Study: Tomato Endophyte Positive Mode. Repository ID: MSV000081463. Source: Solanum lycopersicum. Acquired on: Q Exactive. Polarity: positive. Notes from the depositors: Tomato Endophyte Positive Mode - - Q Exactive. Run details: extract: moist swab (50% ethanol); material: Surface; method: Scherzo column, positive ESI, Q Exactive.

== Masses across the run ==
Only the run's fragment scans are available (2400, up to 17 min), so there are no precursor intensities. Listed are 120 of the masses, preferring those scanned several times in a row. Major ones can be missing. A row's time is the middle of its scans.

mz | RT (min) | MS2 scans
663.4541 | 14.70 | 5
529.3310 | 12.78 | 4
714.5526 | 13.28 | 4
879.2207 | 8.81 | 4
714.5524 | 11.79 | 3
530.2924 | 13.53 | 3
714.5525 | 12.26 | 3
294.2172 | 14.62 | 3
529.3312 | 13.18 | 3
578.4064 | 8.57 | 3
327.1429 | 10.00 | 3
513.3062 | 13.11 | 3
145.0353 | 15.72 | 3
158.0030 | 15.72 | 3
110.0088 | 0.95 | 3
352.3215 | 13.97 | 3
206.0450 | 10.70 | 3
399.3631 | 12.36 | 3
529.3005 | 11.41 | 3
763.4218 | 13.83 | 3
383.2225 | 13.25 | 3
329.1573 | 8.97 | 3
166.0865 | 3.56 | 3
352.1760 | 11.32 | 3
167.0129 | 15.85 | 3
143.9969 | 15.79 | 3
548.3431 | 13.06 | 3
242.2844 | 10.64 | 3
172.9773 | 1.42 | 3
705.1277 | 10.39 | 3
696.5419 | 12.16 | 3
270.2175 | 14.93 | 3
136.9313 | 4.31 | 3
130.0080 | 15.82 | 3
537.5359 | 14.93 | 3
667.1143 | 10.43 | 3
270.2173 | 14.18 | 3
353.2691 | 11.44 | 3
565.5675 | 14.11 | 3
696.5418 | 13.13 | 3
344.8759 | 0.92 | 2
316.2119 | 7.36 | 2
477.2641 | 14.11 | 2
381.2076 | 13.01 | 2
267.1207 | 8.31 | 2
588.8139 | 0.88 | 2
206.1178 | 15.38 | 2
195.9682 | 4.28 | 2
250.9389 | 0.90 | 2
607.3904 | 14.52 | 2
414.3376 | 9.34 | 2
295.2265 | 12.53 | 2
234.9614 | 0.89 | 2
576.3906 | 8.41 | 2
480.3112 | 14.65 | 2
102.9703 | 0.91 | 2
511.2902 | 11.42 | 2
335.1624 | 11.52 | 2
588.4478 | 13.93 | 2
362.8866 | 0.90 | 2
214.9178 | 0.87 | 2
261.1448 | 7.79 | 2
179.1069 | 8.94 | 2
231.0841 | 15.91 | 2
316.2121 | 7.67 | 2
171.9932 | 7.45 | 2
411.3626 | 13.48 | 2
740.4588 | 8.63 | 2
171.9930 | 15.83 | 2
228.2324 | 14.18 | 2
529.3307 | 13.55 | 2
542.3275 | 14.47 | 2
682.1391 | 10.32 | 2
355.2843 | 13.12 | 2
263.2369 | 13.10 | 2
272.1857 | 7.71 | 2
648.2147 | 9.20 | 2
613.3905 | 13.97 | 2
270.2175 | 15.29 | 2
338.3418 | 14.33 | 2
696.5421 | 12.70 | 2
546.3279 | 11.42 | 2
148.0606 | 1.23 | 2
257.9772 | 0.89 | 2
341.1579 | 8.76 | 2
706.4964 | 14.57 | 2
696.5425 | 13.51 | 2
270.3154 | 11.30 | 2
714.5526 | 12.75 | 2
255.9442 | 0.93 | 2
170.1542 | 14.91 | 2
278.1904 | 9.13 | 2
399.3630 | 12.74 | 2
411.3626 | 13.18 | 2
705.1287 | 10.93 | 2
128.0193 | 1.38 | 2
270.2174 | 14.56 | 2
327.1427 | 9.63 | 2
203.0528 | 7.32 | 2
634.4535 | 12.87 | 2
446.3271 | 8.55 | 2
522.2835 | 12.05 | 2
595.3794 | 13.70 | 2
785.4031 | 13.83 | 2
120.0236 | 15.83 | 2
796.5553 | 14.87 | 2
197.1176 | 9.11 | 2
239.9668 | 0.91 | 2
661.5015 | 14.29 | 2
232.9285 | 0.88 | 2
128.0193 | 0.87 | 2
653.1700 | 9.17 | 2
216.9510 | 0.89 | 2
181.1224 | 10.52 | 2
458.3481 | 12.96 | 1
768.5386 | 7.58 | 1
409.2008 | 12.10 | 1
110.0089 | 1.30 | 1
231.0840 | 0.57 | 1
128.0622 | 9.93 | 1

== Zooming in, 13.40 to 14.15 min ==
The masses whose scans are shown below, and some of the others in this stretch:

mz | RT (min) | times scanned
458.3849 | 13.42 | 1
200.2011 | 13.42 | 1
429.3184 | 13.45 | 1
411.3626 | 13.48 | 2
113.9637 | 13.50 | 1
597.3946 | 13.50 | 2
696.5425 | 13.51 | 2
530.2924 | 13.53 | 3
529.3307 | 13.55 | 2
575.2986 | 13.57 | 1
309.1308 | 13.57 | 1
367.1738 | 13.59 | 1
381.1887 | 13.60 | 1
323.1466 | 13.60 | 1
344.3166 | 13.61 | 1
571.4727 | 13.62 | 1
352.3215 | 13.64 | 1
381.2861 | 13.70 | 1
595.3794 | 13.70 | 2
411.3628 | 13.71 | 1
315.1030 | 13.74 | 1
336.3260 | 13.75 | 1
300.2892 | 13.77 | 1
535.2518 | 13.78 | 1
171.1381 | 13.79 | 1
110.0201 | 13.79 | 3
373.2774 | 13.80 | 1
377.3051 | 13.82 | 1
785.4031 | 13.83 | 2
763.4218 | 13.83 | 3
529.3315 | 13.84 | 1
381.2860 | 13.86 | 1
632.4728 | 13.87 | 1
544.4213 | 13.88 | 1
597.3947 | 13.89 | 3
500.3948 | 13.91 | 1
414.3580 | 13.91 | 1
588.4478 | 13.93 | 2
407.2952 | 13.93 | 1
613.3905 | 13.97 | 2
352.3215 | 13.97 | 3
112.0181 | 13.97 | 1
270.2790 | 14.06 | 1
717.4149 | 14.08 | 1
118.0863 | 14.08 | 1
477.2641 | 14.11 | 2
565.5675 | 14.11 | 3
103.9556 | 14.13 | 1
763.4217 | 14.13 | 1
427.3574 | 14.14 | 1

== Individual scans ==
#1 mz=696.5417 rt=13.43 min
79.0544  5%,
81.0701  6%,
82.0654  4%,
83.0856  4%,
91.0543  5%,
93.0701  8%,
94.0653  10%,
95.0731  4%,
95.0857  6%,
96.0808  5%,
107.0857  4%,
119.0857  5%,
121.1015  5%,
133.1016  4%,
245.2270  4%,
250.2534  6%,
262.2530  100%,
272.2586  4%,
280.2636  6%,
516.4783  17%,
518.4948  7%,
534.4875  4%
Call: Tentatively the lipid HexCer 34:3;O2 (C40H73NO8, [M+H]+).
Peak assignments:
  m/z 79.0544 C6H7+
  m/z 81.0701 C6H9+
  m/z 91.0543 C7H7+
  m/z 93.0701 C7H9+
  m/z 94.0653 C6H8N+
  m/z 95.0857 C7H11+
  m/z 96.0808 C6H10N+
  m/z 107.0857 C8H11+
  m/z 119.0857 C9H11+
  m/z 121.1015 C9H13+
  m/z 245.2270 C18H29+
  m/z 250.2534 C17H32N+
  m/z 262.2530 C18H32N+
  m/z 280.2636 C18H34NO+
  m/z 516.4783 C34H62NO2+
  m/z 518.4948 C34H64NO2+
  m/z 534.4875 C34H64NO3+

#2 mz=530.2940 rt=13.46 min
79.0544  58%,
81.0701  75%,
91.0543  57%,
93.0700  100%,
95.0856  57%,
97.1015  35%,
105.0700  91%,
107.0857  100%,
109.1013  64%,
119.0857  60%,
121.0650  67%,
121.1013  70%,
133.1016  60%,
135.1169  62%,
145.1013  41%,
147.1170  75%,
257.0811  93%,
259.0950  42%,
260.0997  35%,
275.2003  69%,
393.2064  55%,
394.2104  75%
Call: Tentative composition C26H44NO10+. This ion alone may not settle the call.
Peak assignments:
  m/z 79.0544 C6H7+
  m/z 81.0701 C6H9+
  m/z 91.0543 C7H7+
  m/z 93.0700 C7H9+
  m/z 95.0856 C7H11+
  m/z 97.1015 C7H13+
  m/z 105.0700 C8H9+
  m/z 107.0857 C8H11+
  m/z 109.1013 C8H13+
  m/z 119.0857 C9H11+
  m/z 121.0650 C8H9O+
  m/z 121.1013 C9H13+
  m/z 133.1016 C10H13+
  m/z 135.1169 C10H15+
  m/z 145.1013 C11H13+
  m/z 147.1170 C11H15+
  m/z 257.0811 C15H13O4+
  m/z 275.2003 C18H27O2+

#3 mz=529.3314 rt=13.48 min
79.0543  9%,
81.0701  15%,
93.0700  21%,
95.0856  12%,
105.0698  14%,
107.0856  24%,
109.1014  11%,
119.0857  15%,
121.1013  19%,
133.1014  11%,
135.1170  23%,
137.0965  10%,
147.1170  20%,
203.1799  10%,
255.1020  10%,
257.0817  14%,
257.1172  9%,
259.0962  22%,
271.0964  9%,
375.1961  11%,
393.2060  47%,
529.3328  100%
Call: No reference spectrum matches. Formula candidates: C35H45O4+ 0.84. Assuming C35H45O4+: assigned ions: 393.2060 C25H29O4+, 375.1961 C25H27O3+, 271.0964 C16H15O4+, 259.0962 C15H15O4+, 257.1172 C16H17O3+, 257.0817 C15H13O4+, 255.1020 C16H15O3+, 203.1799 C15H23+, 147.1170 C11H15+, 137.0965 C9H13O+, 135.1170 C10H15+, 133.1014 C10H13+, 121.1013 C9H13+, 119.0857 C9H11+, 109.1014 C8H13+, 107.0856 C8H11+, 105.0698 C8H9+, 95.0856 C7H11+, 93.0700 C7H9+, 81.0701 C6H9+, 79.0543 C6H7+.

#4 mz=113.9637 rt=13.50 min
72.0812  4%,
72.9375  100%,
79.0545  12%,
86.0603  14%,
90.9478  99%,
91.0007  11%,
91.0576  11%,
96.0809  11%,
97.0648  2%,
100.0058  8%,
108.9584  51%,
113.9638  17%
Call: Probably not a sample metabolite as such: iron adduct ion, FeC2H4NO+.

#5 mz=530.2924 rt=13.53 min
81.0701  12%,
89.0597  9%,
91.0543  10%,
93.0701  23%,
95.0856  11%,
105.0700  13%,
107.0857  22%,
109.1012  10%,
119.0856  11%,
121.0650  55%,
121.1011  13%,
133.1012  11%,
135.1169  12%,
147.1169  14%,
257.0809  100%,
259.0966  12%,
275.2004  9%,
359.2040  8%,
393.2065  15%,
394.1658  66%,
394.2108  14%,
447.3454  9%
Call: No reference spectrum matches. Formula candidates: C33H40NO5+ 0.13. By mass alone: 147.1169 C11H15+, 135.1169 C10H15+, 133.1012 C10H13+, 121.1011 C9H13+, 119.0856 C9H11+, 109.1012 C8H13+, 107.0857 C8H11+, 105.0700 C8H9+, 95.0856 C7H11+, 93.0701 C7H9+, 91.0543 C7H7+, 89.0597 C4H9O2+, 81.0701 C6H9+.

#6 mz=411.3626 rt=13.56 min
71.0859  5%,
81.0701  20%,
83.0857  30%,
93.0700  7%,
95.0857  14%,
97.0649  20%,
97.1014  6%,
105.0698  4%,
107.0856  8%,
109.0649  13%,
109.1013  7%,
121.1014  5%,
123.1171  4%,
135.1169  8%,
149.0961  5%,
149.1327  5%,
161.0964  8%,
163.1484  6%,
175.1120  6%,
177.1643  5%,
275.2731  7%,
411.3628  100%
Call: Ion C29H47O+, likely [M+H]+ of C29H46O; structure open. Likely class: Steroids and steroid derivatives.
Possible structures for C29H46O [M+H]+ (probability):
  Stigmasta-4,6-dien-3-one, CCC(CCC(C)C1CCC2C3C=CC4=CC(=O)CCC4(C)C3CCC12C)C(C)C: 0.40
  Stigmasta-3,5-dien-7-one, CCC(CCC(C)C1CCC2C3C(=O)C=C4C=CCCC4(C)C3CCC12C)C(C)C: 0.06
  CCC(CCC(C)C1CCC2C3CC(=O)C4=CC=CCC4(C)C3CCC12C)C(C)C: 0.04
  none of these: 0.50
Peak assignments:
  m/z 71.0859 C5H11+
  m/z 81.0701 C6H9+
  m/z 83.0857 C6H11+
  m/z 93.0700 C7H9+
  m/z 95.0857 C7H11+
  m/z 97.0649 C6H9O+
  m/z 97.1014 C7H13+
  m/z 105.0698 C8H9+
  m/z 107.0856 C8H11+
  m/z 109.0649 C7H9O+
  m/z 109.1013 C8H13+
  m/z 121.1014 C9H13+
  m/z 123.1171 C9H15+
  m/z 135.1169 C10H15+
  m/z 149.0961 C10H13O+
  m/z 149.1327 C11H17+
  m/z 161.0964 C11H13O+
  m/z 163.1484 C12H19+
  m/z 175.1120 C12H15O+
  m/z 177.1643 C13H21+
  m/z 275.2731 C20H35+
  m/z 411.3628 C29H47O+ precursor

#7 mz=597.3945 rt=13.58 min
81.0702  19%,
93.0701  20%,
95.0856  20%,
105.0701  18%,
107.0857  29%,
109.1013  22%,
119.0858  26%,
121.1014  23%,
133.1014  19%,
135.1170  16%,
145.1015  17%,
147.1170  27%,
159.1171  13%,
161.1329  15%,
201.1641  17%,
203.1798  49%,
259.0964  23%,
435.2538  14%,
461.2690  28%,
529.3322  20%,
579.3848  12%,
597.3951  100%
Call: Tentative composition C40H53O4+.
Peak assignments:
  m/z 81.0702 C6H9+
  m/z 93.0701 C7H9+
  m/z 95.0856 C7H11+
  m/z 105.0701 C8H9+
  m/z 107.0857 C8H11+
  m/z 109.1013 C8H13+
  m/z 119.0858 C9H11+
  m/z 121.1014 C9H13+
  m/z 133.1014 C10H13+
  m/z 135.1170 C10H15+
  m/z 145.1015 C11H13+
  m/z 147.1170 C11H15+
  m/z 159.1171 C12H15+
  m/z 161.1329 C12H17+
  m/z 201.1641 C15H21+
  m/z 203.1798 C15H23+
  m/z 259.0964 C15H15O4+
  m/z 435.2538 C28H35O4+
  m/z 461.2690 C30H37O4+
  m/z 529.3322 C35H45O4+
  m/z 579.3848 C40H51O3+
  m/z 597.3951 C40H53O4+ precursor

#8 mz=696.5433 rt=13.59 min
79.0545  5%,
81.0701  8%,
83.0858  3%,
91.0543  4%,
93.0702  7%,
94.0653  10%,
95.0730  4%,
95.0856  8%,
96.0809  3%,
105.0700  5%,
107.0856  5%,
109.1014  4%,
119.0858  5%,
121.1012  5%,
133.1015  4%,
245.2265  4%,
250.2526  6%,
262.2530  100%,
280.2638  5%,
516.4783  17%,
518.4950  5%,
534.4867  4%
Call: Tentatively the lipid HexCer 34:3;O2 (C40H73NO8, [M+H]+).
Peak assignments:
  m/z 79.0545 C6H7+
  m/z 81.0701 C6H9+
  m/z 91.0543 C7H7+
  m/z 93.0702 C7H9+
  m/z 94.0653 C6H8N+
  m/z 95.0856 C7H11+
  m/z 105.0700 C8H9+
  m/z 107.0856 C8H11+
  m/z 119.0858 C9H11+
  m/z 121.1012 C9H13+
  m/z 250.2526 C17H32N+
  m/z 262.2530 C18H32N+
  m/z 280.2638 C18H34NO+
  m/z 516.4783 C34H62NO2+
  m/z 518.4950 C34H64NO2+

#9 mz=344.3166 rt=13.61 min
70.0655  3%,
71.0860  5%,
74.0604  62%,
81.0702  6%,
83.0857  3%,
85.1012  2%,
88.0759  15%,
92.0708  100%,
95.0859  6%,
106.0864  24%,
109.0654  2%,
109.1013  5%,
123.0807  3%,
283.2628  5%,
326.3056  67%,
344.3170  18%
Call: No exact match. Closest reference: Ser-C17:0, CCCCCCCCCCCCCCCCC(=O)NC(CO)C(=O)O ([M+H]+ 358.2952), shifted by -13.9793 (+H2 -O). 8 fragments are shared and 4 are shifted. Formula C20H41NO3, [M+H]+. Reads as a carbonyl reduced to CH2. The formula is firmer than the structure.
Peak assignments:
  m/z 74.0604 C3H8NO+
  m/z 81.0702 C6H9+
  m/z 83.0857 C6H11+
  m/z 85.1012 C6H13+
  m/z 92.0708 C3H10NO2+
  m/z 95.0859 C7H11+
  m/z 109.1013 C8H13+
  m/z 326.3056 C20H40NO2+
  m/z 344.3170 C20H42NO3+ precursor

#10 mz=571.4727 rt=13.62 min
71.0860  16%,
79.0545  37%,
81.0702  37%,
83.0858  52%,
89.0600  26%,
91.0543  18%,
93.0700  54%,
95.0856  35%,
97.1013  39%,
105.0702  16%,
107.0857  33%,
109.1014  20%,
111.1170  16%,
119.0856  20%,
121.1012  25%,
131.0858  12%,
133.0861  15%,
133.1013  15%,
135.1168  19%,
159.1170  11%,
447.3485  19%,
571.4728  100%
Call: Tentative composition C37H63O4+.
Peak assignments:
  m/z 71.0860 C5H11+
  m/z 79.0545 C6H7+
  m/z 81.0702 C6H9+
  m/z 83.0858 C6H11+
  m/z 91.0543 C7H7+
  m/z 93.0700 C7H9+
  m/z 95.0856 C7H11+
  m/z 97.1013 C7H13+
  m/z 105.0702 C8H9+
  m/z 107.0857 C8H11+
  m/z 109.1014 C8H13+
  m/z 111.1170 C8H15+
  m/z 119.0856 C9H11+
  m/z 121.1012 C9H13+
  m/z 131.0858 C10H11+
  m/z 133.1013 C10H13+
  m/z 135.1168 C10H15+
  m/z 159.1170 C12H15+
  m/z 447.3485 C28H47O4+
  m/z 571.4728 C37H63O4+ precursor

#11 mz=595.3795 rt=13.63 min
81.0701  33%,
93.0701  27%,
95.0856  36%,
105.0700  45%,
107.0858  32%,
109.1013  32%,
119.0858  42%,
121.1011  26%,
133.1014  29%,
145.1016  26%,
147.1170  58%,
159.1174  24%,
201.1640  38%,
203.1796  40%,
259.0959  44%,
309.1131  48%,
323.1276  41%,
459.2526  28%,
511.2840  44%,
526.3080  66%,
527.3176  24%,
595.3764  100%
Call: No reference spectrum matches. Formula candidates: C40H51O4+ 0.32. Losses from the precursor: C5H8 to 527.3176. By mass alone: 159.1174 C12H15+, 147.1170 C11H15+, 145.1016 C11H13+, 133.1014 C10H13+, 121.1011 C9H13+, 119.0858 C9H11+, 109.1013 C8H13+, 107.0858 C8H11+, 105.0700 C8H9+, 95.0856 C7H11+, 93.0701 C7H9+, 81.0701 C6H9+.

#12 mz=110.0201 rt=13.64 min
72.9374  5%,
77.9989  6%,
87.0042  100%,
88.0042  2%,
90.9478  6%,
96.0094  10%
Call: Reads as inorganic or metal-containing ion.

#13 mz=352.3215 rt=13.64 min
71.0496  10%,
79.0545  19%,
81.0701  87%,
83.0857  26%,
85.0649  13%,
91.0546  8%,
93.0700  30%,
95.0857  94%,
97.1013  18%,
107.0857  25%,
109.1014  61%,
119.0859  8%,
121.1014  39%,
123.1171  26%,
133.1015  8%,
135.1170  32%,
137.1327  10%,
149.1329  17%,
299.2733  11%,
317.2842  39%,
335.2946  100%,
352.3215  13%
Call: Tentatively the lipid FA 22:3 (C22H38O2, [M+NH4]+).
Peak assignments:
  m/z 71.0496 C4H7O+
  m/z 79.0545 C6H7+
  m/z 81.0701 C6H9+
  m/z 83.0857 C6H11+
  m/z 85.0649 C5H9O+
  m/z 91.0546 C7H7+
  m/z 93.0700 C7H9+
  m/z 95.0857 C7H11+
  m/z 97.1013 C7H13+
  m/z 107.0857 C8H11+
  m/z 109.1014 C8H13+
  m/z 119.0859 C9H11+
  m/z 121.1014 C9H13+
  m/z 123.1171 C9H15+
  m/z 133.1015 C10H13+
  m/z 135.1170 C10H15+
  m/z 137.1327 C10H17+
  m/z 149.1329 C11H17+
  m/z 299.2733 C22H35+
  m/z 317.2842 C22H37O+
  m/z 335.2946 C22H39O2+
  m/z 352.3215 C22H42NO2+ precursor

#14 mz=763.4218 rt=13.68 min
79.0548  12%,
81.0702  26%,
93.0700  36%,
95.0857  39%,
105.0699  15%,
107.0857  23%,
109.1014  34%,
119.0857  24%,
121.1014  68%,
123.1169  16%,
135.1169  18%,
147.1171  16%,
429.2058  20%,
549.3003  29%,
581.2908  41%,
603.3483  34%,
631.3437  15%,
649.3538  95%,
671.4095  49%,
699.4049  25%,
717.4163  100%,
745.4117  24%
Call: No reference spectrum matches. No formula scored well. Losses from the precursor: H2O to 745.4117, CH2O2 to 717.4163, CH2O2 + H2O to 699.4049. By mass alone: 147.1171 C11H15+, 135.1169 C10H15+, 123.1169 C9H15+, 121.1014 C9H13+, 119.0857 C9H11+, 109.1014 C8H13+, 107.0857 C8H11+, 105.0699 C8H9+, 95.0857 C7H11+, 93.0700 C7H9+, 81.0702 C6H9+, 79.0548 C6H7+.

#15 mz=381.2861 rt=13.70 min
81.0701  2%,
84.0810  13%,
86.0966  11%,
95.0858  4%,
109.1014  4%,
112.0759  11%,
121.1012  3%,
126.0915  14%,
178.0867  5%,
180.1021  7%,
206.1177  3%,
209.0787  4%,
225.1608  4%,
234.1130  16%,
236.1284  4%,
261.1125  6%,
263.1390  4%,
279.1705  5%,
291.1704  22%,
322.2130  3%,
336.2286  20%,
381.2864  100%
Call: Tentative composition C20H37N4O3+. This scan alone may not settle the call.
Possible structures for C20H36N4O3 [M+H]+ (probability):
  CCCCN1C(=O)C(CC(=O)NCCCN(C)C)CC(C(=O)N(C)C)=C1C: 0.25
  none of these: 0.75
Peak assignments:
  m/z 81.0701 C6H9+
  m/z 84.0810 C5H10N+
  m/z 86.0966 C5H12N+
  m/z 95.0858 C7H11+
  m/z 109.1014 C8H13+
  m/z 112.0759 C6H10NO+
  m/z 121.1012 C9H13+
  m/z 126.0915 C7H12NO+
  m/z 178.0867 C10H12NO2+
  m/z 180.1021 C10H14NO2+
  m/z 206.1177 C12H16NO2+
  m/z 209.0787 C9H11N3O3+•
  m/z 225.1608 C12H21N2O2+
  m/z 236.1284 C13H18NO3+
  m/z 279.1705 C15H23N2O3+
  m/z 322.2130 C17H28N3O3+
  m/z 336.2286 C18H30N3O3+
  m/z 381.2864 C20H37N4O3+ precursor

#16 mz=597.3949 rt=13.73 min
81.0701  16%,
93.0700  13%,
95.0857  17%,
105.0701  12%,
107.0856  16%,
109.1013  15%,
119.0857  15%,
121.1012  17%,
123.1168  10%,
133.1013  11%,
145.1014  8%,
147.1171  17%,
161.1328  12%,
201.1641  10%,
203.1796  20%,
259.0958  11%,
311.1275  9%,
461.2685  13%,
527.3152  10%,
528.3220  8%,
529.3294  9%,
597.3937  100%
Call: Tentative composition C40H53O4+.
Peak assignments:
  m/z 81.0701 C6H9+
  m/z 93.0700 C7H9+
  m/z 95.0857 C7H11+
  m/z 105.0701 C8H9+
  m/z 107.0856 C8H11+
  m/z 109.1013 C8H13+
  m/z 119.0857 C9H11+
  m/z 121.1012 C9H13+
  m/z 123.1168 C9H15+
  m/z 133.1013 C10H13+
  m/z 145.1014 C11H13+
  m/z 147.1171 C11H15+
  m/z 161.1328 C12H17+
  m/z 201.1641 C15H21+
  m/z 203.1796 C15H23+
  m/z 259.0958 C15H15O4+
  m/z 311.1275 C19H19O4+
  m/z 461.2685 C30H37O4+
  m/z 527.3152 C35H43O4+
  m/z 528.3220 C35H44O4+•
  m/z 529.3294 C35H45O4+
  m/z 597.3937 C40H53O4+ precursor

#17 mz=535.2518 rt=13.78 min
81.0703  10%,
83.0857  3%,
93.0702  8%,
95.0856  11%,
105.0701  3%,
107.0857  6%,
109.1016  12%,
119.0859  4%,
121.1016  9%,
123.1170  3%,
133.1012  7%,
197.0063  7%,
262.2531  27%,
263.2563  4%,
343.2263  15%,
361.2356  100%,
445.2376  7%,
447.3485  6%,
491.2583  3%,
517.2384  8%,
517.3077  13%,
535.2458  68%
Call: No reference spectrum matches. Formula candidates: C23H39N2O12+ 0.16. By mass alone: 133.1012 C10H13+, 121.1016 C9H13+, 109.1016 C8H13+, 107.0857 C8H11+, 95.0856 C7H11+, 93.0702 C7H9+, 81.0703 C6H9+.

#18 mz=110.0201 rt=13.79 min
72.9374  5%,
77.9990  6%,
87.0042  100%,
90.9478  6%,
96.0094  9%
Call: Reads as inorganic or metal-containing ion.

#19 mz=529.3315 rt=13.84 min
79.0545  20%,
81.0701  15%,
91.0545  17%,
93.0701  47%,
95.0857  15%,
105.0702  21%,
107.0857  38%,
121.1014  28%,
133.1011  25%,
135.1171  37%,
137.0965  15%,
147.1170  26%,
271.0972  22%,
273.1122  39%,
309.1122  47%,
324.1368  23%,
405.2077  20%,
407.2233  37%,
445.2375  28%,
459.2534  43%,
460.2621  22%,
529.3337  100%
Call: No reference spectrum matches. Formula candidates: C35H45O4+ 0.59. If right, neutral C35H44O4, [M+H]+. Assuming C35H45O4+: fragment formulas: 459.2534 C30H35O4+, 445.2375 C29H33O4+, 407.2233 C26H31O4+, 405.2077 C26H29O4+, 309.1122 C19H17O4+, 273.1122 C16H17O4+, 271.0972 C16H15O4+, 147.1170 C11H15+, 137.0965 C9H13O+, 135.1171 C10H15+, 133.1011 C10H13+, 121.1014 C9H13+, 107.0857 C8H11+, 105.0702 C8H9+, 95.0857 C7H11+, 93.0701 C7H9+, 91.0545 C7H7+, 81.0701 C6H9+, 79.0545 C6H7+.

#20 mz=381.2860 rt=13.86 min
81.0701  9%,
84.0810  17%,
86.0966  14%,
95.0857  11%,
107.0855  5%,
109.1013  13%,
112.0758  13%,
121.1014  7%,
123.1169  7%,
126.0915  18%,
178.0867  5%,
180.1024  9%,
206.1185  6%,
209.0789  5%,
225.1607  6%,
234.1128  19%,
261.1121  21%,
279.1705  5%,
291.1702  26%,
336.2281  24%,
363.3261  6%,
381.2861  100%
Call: Tentative composition C20H37N4O3+. This scan alone may not settle the call.
Possible structures for C20H36N4O3 [M+H]+ (probability):
  CCCCN1C(=O)C(CC(=O)NCCCN(C)C)CC(C(=O)N(C)C)=C1C: 0.25
  none of these: 0.75
Peak assignments:
  m/z 81.0701 C6H9+
  m/z 84.0810 C5H10N+
  m/z 86.0966 C5H12N+
  m/z 95.0857 C7H11+
  m/z 107.0855 C8H11+
  m/z 109.1013 C8H13+
  m/z 112.0758 C6H10NO+
  m/z 121.1014 C9H13+
  m/z 123.1169 C9H15+
  m/z 126.0915 C7H12NO+
  m/z 178.0867 C10H12NO2+
  m/z 180.1024 C10H14NO2+
  m/z 206.1185 C12H16NO2+
  m/z 209.0789 C9H11N3O3+•
  m/z 225.1607 C12H21N2O2+
  m/z 279.1705 C15H23N2O3+
  m/z 336.2281 C18H30N3O3+
  m/z 381.2861 C20H37N4O3+ precursor

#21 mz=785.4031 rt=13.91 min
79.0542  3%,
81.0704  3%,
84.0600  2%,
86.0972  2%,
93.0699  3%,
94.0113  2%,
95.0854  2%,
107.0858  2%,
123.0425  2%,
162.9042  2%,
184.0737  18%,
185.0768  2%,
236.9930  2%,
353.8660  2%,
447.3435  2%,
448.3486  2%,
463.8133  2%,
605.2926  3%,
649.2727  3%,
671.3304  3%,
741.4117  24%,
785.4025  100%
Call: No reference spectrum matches. No formula scored well. Losses from the precursor: CO2 to 741.4117. By mass alone: 107.0858 C8H11+, 95.0854 C7H11+, 93.0699 C7H9+, 86.0972 C5H12N+, 81.0704 C6H9+, 79.0542 C6H7+.

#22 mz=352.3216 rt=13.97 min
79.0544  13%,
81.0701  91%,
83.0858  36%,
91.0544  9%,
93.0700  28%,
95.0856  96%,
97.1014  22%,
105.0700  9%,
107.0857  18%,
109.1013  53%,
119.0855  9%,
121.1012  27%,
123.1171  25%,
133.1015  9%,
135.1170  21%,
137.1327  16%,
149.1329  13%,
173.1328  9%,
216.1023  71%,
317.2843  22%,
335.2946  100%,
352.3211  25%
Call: Tentatively the lipid FA 22:3 (C22H38O2, [M+NH4]+).
Peak assignments:
  m/z 79.0544 C6H7+
  m/z 81.0701 C6H9+
  m/z 83.0858 C6H11+
  m/z 91.0544 C7H7+
  m/z 93.0700 C7H9+
  m/z 95.0856 C7H11+
  m/z 97.1014 C7H13+
  m/z 105.0700 C8H9+
  m/z 107.0857 C8H11+
  m/z 109.1013 C8H13+
  m/z 119.0855 C9H11+
  m/z 121.1012 C9H13+
  m/z 123.1171 C9H15+
  m/z 133.1015 C10H13+
  m/z 135.1170 C10H15+
  m/z 137.1327 C10H17+
  m/z 149.1329 C11H17+
  m/z 173.1328 C13H17+
  m/z 317.2843 C22H37O+
  m/z 335.2946 C22H39O2+
  m/z 352.3211 C22H42NO2+ precursor

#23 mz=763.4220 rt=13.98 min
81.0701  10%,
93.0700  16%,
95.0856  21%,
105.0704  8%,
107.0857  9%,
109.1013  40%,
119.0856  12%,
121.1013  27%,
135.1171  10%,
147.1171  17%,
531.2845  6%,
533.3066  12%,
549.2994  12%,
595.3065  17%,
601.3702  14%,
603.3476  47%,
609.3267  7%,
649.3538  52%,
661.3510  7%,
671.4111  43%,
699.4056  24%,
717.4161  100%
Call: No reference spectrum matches. No formula scored well. Losses from the precursor: CH2O2 to 717.4161, CH2O2 + H2O to 699.4056, C6H10O5 to 601.3702. By mass alone: 147.1171 C11H15+, 135.1171 C10H15+, 121.1013 C9H13+, 119.0856 C9H11+, 109.1013 C8H13+, 107.0857 C8H11+, 105.0704 C8H9+, 95.0856 C7H11+, 93.0700 C7H9+, 81.0701 C6H9+.

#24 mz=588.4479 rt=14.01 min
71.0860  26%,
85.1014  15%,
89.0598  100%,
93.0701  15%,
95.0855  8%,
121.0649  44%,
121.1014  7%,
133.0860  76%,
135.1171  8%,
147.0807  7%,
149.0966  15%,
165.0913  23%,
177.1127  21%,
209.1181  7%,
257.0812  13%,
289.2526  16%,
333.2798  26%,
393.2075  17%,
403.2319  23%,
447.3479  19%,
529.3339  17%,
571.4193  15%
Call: Tentatively CCCCCCCCCCCCc1ccc(OCCOCCOCCOCCOCCOCCOCCO)cc1 or a related isomer (C32H58O8, [M+NH4]+).
Possible structures for C32H58O8 [M+NH4]+ (probability):
  CCCCCCCCCCCCc1ccc(OCCOCCOCCOCCOCCOCCOCCO)cc1: 0.09
  CCCCCCCCCCC(C)c1ccc(OCCOCCOCCOCCOCCOCCOCCO)cc1 (in silico): 0.03
  none of these: 0.88
Peak assignments:
  m/z 71.0860 C5H11+
  m/z 85.1014 C6H13+
  m/z 93.0701 C7H9+
  m/z 95.0855 C7H11+
  m/z 121.0649 C8H9O+
  m/z 121.1014 C9H13+
  m/z 135.1171 C10H15+
  m/z 147.0807 C10H11O+
  m/z 149.0966 C10H13O+
  m/z 165.0913 C10H13O2+
  m/z 209.1181 C12H17O3+
  m/z 289.2526 C20H33O+
  m/z 403.2319 C20H35O8+
  m/z 571.4193 C32H59O8+

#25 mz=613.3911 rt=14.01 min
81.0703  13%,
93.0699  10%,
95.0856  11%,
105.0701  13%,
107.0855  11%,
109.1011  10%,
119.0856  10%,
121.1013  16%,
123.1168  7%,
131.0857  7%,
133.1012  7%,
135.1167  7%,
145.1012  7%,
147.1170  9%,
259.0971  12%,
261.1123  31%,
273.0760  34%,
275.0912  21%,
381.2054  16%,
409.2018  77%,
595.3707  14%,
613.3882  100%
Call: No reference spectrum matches. Formula candidates: C40H53O5+ 0.12. By mass alone: 147.1170 C11H15+, 145.1012 C11H13+, 135.1167 C10H15+, 133.1012 C10H13+, 131.0857 C10H11+, 123.1168 C9H15+, 121.1013 C9H13+, 119.0856 C9H11+, 109.1011 C8H13+, 107.0855 C8H11+, 105.0701 C8H9+, 95.0856 C7H11+, 93.0699 C7H9+, 81.0703 C6H9+.

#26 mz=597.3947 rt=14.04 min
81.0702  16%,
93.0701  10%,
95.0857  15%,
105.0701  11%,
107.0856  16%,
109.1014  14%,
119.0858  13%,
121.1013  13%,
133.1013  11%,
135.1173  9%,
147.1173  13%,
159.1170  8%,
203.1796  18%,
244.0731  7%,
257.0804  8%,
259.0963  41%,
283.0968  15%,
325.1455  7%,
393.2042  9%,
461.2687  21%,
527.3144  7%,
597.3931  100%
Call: Tentative composition C40H53O4+.
Peak assignments:
  m/z 81.0702 C6H9+
  m/z 93.0701 C7H9+
  m/z 95.0857 C7H11+
  m/z 105.0701 C8H9+
  m/z 107.0856 C8H11+
  m/z 109.1014 C8H13+
  m/z 119.0858 C9H11+
  m/z 121.1013 C9H13+
  m/z 133.1013 C10H13+
  m/z 135.1173 C10H15+
  m/z 147.1173 C11H15+
  m/z 159.1170 C12H15+
  m/z 203.1796 C15H23+
  m/z 244.0731 C14H12O4+•
  m/z 257.0804 C15H13O4+
  m/z 259.0963 C15H15O4+
  m/z 283.0968 C17H15O4+
  m/z 325.1455 C20H21O4+
  m/z 461.2687 C30H37O4+
  m/z 527.3144 C35H43O4+
  m/z 597.3931 C40H53O4+ precursor

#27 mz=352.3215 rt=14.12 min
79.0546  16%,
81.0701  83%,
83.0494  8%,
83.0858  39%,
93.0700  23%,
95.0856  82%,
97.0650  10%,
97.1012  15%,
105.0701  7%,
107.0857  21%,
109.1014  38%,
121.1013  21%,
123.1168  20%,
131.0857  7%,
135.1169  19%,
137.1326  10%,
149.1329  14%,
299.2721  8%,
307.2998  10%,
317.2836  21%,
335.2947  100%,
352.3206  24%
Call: Tentatively the lipid FA 22:3 (C22H38O2, [M+NH4]+).
Peak assignments:
  m/z 79.0546 C6H7+
  m/z 81.0701 C6H9+
  m/z 83.0494 C5H7O+
  m/z 83.0858 C6H11+
  m/z 93.0700 C7H9+
  m/z 95.0856 C7H11+
  m/z 97.0650 C6H9O+
  m/z 97.1012 C7H13+
  m/z 105.0701 C8H9+
  m/z 107.0857 C8H11+
  m/z 109.1014 C8H13+
  m/z 121.1013 C9H13+
  m/z 123.1168 C9H15+
  m/z 131.0857 C10H11+
  m/z 135.1169 C10H15+
  m/z 137.1326 C10H17+
  m/z 149.1329 C11H17+
  m/z 299.2721 C22H35+
  m/z 307.2998 C21H39O+
  m/z 317.2836 C22H37O+
  m/z 335.2947 C22H39O2+
  m/z 352.3206 C22H42NO2+ precursor

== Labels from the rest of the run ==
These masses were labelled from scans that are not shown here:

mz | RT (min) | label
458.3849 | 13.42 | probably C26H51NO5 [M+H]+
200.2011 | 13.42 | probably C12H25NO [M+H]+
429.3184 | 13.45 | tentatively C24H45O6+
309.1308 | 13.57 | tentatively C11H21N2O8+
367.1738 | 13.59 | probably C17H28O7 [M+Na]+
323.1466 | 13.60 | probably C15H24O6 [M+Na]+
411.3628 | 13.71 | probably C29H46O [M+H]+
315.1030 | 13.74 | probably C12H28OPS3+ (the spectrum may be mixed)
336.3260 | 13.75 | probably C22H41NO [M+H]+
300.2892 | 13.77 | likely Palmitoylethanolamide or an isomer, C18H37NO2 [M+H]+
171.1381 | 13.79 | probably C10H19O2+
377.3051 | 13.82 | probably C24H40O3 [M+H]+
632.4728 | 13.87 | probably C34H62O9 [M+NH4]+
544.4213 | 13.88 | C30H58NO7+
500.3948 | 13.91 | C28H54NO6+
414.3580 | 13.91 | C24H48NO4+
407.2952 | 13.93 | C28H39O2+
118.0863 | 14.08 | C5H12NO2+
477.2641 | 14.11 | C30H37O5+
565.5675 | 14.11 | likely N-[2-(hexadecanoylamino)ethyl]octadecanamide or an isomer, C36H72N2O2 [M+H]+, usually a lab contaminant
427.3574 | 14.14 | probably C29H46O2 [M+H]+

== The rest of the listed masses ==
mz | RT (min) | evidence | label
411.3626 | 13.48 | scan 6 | probably C29H46O [M+H]+
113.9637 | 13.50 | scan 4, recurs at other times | probably an iron adduct ion (perhaps background, or a peak's tail)
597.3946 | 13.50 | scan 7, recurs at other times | tentatively C40H53O4+ (perhaps background, or a peak's tail)
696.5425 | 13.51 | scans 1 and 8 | tentatively HexCer 34:3;O2, C40H73NO8 [M+H]+
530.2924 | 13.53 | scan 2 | tentatively C26H44NO10+
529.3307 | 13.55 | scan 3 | no label
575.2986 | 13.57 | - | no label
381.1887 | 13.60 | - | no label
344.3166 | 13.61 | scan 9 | probably C20H41NO3 [M+H]+
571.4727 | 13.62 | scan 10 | tentatively C37H63O4+
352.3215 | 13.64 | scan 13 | tentatively FA 22:3, C22H38O2 [M+NH4]+
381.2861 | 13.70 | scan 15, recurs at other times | tentatively C20H37N4O3+ (perhaps background, or a peak's tail)
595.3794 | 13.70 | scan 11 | no label
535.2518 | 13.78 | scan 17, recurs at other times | no label (perhaps background, or a peak's tail)
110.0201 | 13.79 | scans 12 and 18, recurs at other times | probably an inorganic or metal-containing ion (perhaps background, or a peak's tail)
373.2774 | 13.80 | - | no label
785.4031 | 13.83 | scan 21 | no label
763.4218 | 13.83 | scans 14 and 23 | no label
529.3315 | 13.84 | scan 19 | no label
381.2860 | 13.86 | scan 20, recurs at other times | tentatively C20H37N4O3+ (perhaps background, or a peak's tail)
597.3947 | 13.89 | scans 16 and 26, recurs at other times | tentatively C40H53O4+ (perhaps background, or a peak's tail)
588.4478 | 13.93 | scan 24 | tentatively CCCCCCCCCCCCc1ccc(OCCOCCOCCOCCOCCOCCOCCO)cc1 or an isomer, C32H58O8 [M+NH4]+, usually a lab contaminant
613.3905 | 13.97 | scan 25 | no label
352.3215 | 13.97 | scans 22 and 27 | tentatively FA 22:3, C22H38O2 [M+NH4]+
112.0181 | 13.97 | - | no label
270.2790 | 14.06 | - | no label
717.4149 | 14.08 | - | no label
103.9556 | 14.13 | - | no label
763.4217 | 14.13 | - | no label